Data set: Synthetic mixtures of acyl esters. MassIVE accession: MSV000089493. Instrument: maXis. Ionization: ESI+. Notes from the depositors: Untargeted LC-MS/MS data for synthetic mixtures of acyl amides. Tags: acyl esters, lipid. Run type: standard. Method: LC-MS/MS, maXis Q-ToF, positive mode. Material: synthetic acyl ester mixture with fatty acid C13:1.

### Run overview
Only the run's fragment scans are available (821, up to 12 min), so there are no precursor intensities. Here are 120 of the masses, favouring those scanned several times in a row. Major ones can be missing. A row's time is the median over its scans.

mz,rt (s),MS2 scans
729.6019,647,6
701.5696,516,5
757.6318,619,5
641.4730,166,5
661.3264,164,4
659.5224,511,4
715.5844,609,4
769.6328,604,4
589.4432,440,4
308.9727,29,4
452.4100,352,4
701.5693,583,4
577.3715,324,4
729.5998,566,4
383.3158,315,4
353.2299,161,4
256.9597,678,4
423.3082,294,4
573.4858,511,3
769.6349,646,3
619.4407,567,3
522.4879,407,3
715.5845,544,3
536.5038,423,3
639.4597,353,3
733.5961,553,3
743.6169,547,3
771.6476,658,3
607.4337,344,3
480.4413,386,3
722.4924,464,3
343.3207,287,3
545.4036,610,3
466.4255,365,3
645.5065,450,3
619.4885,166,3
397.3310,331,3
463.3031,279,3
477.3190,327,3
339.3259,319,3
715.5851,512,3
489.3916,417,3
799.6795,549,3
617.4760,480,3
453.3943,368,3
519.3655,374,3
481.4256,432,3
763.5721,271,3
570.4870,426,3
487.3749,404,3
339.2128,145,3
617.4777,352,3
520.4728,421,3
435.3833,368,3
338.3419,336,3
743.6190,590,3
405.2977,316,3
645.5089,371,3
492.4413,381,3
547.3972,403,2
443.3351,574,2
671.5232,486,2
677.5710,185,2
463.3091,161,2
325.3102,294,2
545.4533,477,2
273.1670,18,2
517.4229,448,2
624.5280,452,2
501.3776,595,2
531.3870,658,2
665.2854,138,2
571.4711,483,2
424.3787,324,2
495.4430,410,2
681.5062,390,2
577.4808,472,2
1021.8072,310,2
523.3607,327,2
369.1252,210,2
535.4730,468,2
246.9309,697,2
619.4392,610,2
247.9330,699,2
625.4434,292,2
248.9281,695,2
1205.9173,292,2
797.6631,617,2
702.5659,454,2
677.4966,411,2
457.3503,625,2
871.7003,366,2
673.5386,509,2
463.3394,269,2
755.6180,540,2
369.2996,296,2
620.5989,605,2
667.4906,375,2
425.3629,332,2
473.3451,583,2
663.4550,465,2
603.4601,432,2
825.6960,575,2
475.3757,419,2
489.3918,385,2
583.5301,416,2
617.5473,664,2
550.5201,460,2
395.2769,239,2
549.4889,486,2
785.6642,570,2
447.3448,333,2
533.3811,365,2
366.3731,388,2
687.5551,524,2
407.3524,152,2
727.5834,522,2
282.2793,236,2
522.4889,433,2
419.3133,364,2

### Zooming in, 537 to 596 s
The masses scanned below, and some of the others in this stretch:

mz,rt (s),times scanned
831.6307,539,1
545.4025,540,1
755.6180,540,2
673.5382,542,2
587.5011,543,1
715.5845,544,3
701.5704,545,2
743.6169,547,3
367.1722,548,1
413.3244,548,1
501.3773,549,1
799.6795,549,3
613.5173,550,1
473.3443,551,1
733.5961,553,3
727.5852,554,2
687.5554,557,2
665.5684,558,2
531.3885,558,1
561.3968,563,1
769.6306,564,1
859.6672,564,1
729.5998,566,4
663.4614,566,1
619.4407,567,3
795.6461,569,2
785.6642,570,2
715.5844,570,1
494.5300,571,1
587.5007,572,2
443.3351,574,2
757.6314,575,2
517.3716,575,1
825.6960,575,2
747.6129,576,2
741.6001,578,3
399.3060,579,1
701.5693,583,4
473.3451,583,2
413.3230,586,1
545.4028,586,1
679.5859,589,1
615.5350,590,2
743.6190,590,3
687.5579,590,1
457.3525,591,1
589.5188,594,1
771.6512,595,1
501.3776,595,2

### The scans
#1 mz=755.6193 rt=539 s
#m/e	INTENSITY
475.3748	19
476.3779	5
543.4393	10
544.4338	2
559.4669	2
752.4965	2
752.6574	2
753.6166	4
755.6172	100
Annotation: Best ion formula, uncertain: C48H83O6+.

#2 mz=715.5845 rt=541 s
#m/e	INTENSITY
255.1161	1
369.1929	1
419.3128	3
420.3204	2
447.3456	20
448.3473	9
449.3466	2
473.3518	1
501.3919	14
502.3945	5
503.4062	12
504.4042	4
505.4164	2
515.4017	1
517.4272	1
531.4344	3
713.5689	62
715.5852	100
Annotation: Best ion formula, uncertain: C45H79O6+. This scan alone may not settle the call.

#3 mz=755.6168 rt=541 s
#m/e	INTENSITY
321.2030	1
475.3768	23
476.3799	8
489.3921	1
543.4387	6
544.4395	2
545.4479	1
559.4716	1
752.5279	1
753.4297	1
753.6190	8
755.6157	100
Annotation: Likely formula C48H82O6 ([M+H]+, ion C48H83O6+). (p = 0.73).
Annotated peaks:
475.3768 C30H51O4+
489.3921 C31H53O4+
543.4387 C35H59O4+
559.4716 C36H63O4+ (C12H20O2 lost)
755.6157 C48H83O6+ precursor

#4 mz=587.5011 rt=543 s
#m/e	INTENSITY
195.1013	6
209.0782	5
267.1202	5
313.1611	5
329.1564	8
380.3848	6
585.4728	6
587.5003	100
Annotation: Composition C36H68NaO4+; not identified further. This scan alone may not settle the call.

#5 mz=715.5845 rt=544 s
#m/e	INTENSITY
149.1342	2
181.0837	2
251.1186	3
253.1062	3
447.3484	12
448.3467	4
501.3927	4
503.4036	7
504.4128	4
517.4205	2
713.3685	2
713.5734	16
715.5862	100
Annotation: Best ion formula, uncertain: C45H79O6+. This scan alone may not settle the call.

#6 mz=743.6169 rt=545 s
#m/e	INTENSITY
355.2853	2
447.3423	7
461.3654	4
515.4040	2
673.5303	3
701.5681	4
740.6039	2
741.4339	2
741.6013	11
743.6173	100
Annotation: Best ion formula, uncertain: C45H84NaO6+.

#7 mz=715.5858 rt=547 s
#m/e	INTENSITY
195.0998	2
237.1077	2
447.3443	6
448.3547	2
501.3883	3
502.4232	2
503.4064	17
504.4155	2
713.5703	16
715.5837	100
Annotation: Best ion formula, uncertain: C45H79O6+. This scan alone may not settle the call.

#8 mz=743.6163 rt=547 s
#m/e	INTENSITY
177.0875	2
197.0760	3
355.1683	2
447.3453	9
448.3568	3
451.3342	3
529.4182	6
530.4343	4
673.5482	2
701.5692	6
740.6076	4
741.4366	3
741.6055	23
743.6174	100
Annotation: Best ion formula, uncertain: C45H84NaO6+.

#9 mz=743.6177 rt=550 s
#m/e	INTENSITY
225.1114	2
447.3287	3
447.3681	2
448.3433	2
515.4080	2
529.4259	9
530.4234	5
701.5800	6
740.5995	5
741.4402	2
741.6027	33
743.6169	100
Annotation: Best ion formula, uncertain: C45H84NaO6+. This scan alone may not settle the call.

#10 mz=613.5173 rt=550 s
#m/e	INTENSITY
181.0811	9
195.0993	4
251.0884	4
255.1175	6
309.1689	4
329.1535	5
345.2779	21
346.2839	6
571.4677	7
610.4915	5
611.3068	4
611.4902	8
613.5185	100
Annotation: Best ion formula, uncertain: C40H69O4+. This scan alone may not settle the call.

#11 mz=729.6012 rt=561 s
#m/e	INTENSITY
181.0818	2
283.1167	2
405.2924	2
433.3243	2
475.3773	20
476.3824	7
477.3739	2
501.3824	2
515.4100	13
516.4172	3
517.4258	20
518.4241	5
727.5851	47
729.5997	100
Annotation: Best ion formula, uncertain: C44H82NaO6+.

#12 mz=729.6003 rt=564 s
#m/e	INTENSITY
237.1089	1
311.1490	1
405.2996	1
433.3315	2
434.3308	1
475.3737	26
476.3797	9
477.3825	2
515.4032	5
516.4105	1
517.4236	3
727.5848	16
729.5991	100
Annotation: Likely formula C44H82O6 ([M+Na]+, ion C44H82NaO6+).

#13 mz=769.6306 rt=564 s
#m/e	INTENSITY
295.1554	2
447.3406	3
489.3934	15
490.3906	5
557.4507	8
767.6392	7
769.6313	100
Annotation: Composition C47H86NaO6+; not identified further. This scan alone may not settle the call.

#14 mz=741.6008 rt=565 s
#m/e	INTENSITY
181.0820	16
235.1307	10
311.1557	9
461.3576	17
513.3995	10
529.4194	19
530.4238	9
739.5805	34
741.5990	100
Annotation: Best ion formula, uncertain: C47H81O6+. This scan alone may not settle the call.

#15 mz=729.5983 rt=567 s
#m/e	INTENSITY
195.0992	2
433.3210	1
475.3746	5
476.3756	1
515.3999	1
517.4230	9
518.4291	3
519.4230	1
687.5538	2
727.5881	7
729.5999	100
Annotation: Likely formula C44H82O6 ([M+Na]+, ion C44H82NaO6+). (p = 0.83). Class: Glycerolipids. This scan alone may not settle the call.
Annotated peaks:
195.0992 C9H16NaO3+
475.3746 C28H52NaO4+
687.5538 C41H76NaO6+ (C3H6 lost)
729.5999 C44H82NaO6+ precursor

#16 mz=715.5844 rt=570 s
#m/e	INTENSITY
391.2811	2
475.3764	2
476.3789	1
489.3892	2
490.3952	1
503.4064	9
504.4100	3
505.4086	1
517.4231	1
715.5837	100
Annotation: Best ion formula, uncertain: C43H80NaO6+.
Annotated peaks:
391.2811 C22H40NaO4+
475.3764 C30H51O4+
489.3892 C29H54NaO4+
503.4064 C30H56NaO4+
715.5837 C43H80NaO6+ precursor

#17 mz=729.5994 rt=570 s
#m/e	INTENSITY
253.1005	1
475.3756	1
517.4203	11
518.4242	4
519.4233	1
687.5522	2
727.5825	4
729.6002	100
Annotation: Likely formula C44H82O6 ([M+Na]+, ion C44H82NaO6+). This scan alone may not settle the call. (p = 0.78).
Annotated peaks:
517.4203 C31H58NaO4+
687.5522 C41H76NaO6+ (C3H6 lost)
729.6002 C44H82NaO6+ precursor

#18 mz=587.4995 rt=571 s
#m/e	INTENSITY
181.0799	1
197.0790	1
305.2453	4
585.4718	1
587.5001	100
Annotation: Composition C36H68NaO4+; not identified further. This scan alone may not settle the call. (p = 0.91).
Annotated peaks:
305.2453 C18H34NaO2+
587.5001 C36H68NaO4+ precursor

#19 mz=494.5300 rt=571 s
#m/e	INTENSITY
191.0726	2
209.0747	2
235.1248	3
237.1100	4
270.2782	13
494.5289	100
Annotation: Best ion formula, uncertain: C33H68NO+. (p = 0.81).
Structure candidates for C33H67NO [M+H]+, most likely first:
N,N-bis(2-hexyldecyl)formamide, CCCCCCCCC(CCCCCC)CN(C=O)CC(CCCCCC)CCCCCCCC 12%
N-hexadecyl-N-methylhexadecanamide, CCCCCCCCCCCCCCCCN(C)C(=O)CCCCCCCCCCCCCCC 8%
none of these 80%
Annotated peaks:
270.2782 C17H36NO+
494.5289 C33H68NO+ precursor

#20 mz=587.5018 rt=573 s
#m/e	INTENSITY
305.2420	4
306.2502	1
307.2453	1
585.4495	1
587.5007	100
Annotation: Composition C36H68NaO4+; not identified further.

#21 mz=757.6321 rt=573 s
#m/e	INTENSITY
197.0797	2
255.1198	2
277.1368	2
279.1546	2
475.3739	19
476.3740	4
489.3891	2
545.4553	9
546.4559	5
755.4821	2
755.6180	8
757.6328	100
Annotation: Best ion formula, uncertain: C46H86NaO6+.
Annotated peaks:
197.0797 C10H13O4+
255.1198 C11H20NaO5+
475.3739 C28H52NaO4+
489.3891 C29H54NaO4+
545.4553 C35H61O4+
757.6328 C46H86NaO6+ precursor

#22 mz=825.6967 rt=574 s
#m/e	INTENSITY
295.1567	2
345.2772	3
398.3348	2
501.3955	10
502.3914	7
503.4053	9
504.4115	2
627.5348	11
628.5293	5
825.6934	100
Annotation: Best ion formula, uncertain: C53H93O6+. This scan alone may not settle the call.

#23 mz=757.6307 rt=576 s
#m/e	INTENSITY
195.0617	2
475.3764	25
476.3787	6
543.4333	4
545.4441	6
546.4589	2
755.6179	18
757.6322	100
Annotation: Best ion formula, uncertain: C46H86NaO6+. This scan alone may not settle the call.

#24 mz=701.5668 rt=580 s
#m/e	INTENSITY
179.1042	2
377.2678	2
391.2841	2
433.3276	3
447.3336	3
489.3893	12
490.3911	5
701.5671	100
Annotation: Best ion formula, uncertain: C42H78NaO6+. This scan alone may not settle the call. (p = 0.60).
Annotated peaks:
179.1042 C9H16NaO2+
377.2678 C23H37O4+
391.2841 C24H39O4+
433.3276 C25H46NaO4+
489.3893 C29H54NaO4+
701.5671 C42H78NaO6+ precursor

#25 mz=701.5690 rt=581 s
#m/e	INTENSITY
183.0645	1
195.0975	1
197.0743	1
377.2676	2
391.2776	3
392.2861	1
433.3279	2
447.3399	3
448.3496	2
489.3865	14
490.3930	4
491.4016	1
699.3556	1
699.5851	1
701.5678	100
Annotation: Composition C42H78NaO6+; not identified further. This scan alone may not settle the call.

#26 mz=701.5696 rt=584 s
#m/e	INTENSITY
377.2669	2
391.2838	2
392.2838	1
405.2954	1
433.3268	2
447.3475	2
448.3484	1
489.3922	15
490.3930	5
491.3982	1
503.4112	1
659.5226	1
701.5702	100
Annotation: Likely formula C42H78O6 ([M+Na]+, ion C42H78NaO6+). (p = 0.86). Class: Glycerolipids. This scan alone may not settle the call.
Annotated peaks:
377.2669 C23H37O4+
391.2838 C24H39O4+
405.2954 C23H42NaO4+
433.3268 C25H46NaO4+
489.3922 C31H53O4+
659.5226 C39H72NaO6+ (C3H6 lost)
701.5702 C42H78NaO6+ precursor

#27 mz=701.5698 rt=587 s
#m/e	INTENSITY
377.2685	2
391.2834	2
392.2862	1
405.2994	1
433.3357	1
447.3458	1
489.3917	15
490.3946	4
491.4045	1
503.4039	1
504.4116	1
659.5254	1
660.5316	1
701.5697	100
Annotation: Likely formula C42H78O6 ([M+Na]+, ion C42H78NaO6+). (p = 0.86). Class: Glycerolipids. This scan alone may not settle the call.
Annotated peaks:
377.2685 C23H37O4+
391.2834 C24H39O4+
405.2994 C25H41O4+
447.3458 C28H47O4+
491.4045 C29H56NaO4+
701.5697 C42H78NaO6+ precursor

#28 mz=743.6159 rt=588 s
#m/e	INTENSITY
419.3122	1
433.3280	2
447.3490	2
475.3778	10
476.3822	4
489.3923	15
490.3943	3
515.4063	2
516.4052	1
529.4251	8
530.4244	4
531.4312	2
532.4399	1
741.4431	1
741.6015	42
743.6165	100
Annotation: Best ion formula, uncertain: C47H83O6+. This scan alone may not settle the call.

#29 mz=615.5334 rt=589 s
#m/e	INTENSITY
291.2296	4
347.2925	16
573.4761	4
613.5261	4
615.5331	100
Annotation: Best ion formula, uncertain: C38H72NaO4+. This ion alone may not settle the call.

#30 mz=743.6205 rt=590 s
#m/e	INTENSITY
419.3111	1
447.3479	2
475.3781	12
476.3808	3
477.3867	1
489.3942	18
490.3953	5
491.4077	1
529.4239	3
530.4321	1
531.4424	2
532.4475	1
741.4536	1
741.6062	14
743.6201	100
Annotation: Best ion formula, uncertain: C47H83O6+. This scan alone may not settle the call. (p = 0.53).
Annotated peaks:
475.3781 C30H51O4+
489.3942 C31H53O4+
491.4077 C31H55O4+
529.4239 C34H57O4+
743.6201 C47H83O6+ precursor

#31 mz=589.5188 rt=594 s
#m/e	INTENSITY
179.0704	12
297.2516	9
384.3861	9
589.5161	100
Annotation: Best ion formula, uncertain: C38H69O4+.

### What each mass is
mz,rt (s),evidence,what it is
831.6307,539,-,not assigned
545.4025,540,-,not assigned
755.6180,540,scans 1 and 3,probably C48H82O6 [M+H]+
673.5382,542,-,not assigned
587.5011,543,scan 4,probably C36H68NaO4+
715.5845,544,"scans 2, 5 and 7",tentatively C45H79O6+
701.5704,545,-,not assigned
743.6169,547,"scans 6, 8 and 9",tentatively C45H84NaO6+
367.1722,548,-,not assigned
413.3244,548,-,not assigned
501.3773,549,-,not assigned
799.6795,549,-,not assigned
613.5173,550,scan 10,tentatively C40H69O4+
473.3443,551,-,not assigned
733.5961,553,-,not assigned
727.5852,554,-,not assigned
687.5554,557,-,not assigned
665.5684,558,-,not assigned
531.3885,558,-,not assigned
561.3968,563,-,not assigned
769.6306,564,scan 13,probably C47H86NaO6+
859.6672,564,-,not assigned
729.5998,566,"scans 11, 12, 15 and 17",probably C44H82O6 [M+Na]+
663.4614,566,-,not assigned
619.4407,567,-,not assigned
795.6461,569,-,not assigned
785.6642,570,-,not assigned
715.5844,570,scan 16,tentatively C43H80NaO6+
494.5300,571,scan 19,tentatively C33H68NO+
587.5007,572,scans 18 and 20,probably C36H68NaO4+
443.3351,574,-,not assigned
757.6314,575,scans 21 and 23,tentatively C46H86NaO6+
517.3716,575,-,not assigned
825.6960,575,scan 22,tentatively C53H93O6+
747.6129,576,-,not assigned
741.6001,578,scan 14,tentatively C47H81O6+
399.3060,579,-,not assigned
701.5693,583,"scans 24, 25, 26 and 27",probably C42H78O6 [M+Na]+
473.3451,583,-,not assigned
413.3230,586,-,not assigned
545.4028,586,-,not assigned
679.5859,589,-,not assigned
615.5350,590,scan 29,tentatively C38H72NaO4+
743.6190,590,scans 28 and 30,tentatively C47H83O6+
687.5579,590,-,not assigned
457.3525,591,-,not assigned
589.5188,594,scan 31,tentatively C38H69O4+
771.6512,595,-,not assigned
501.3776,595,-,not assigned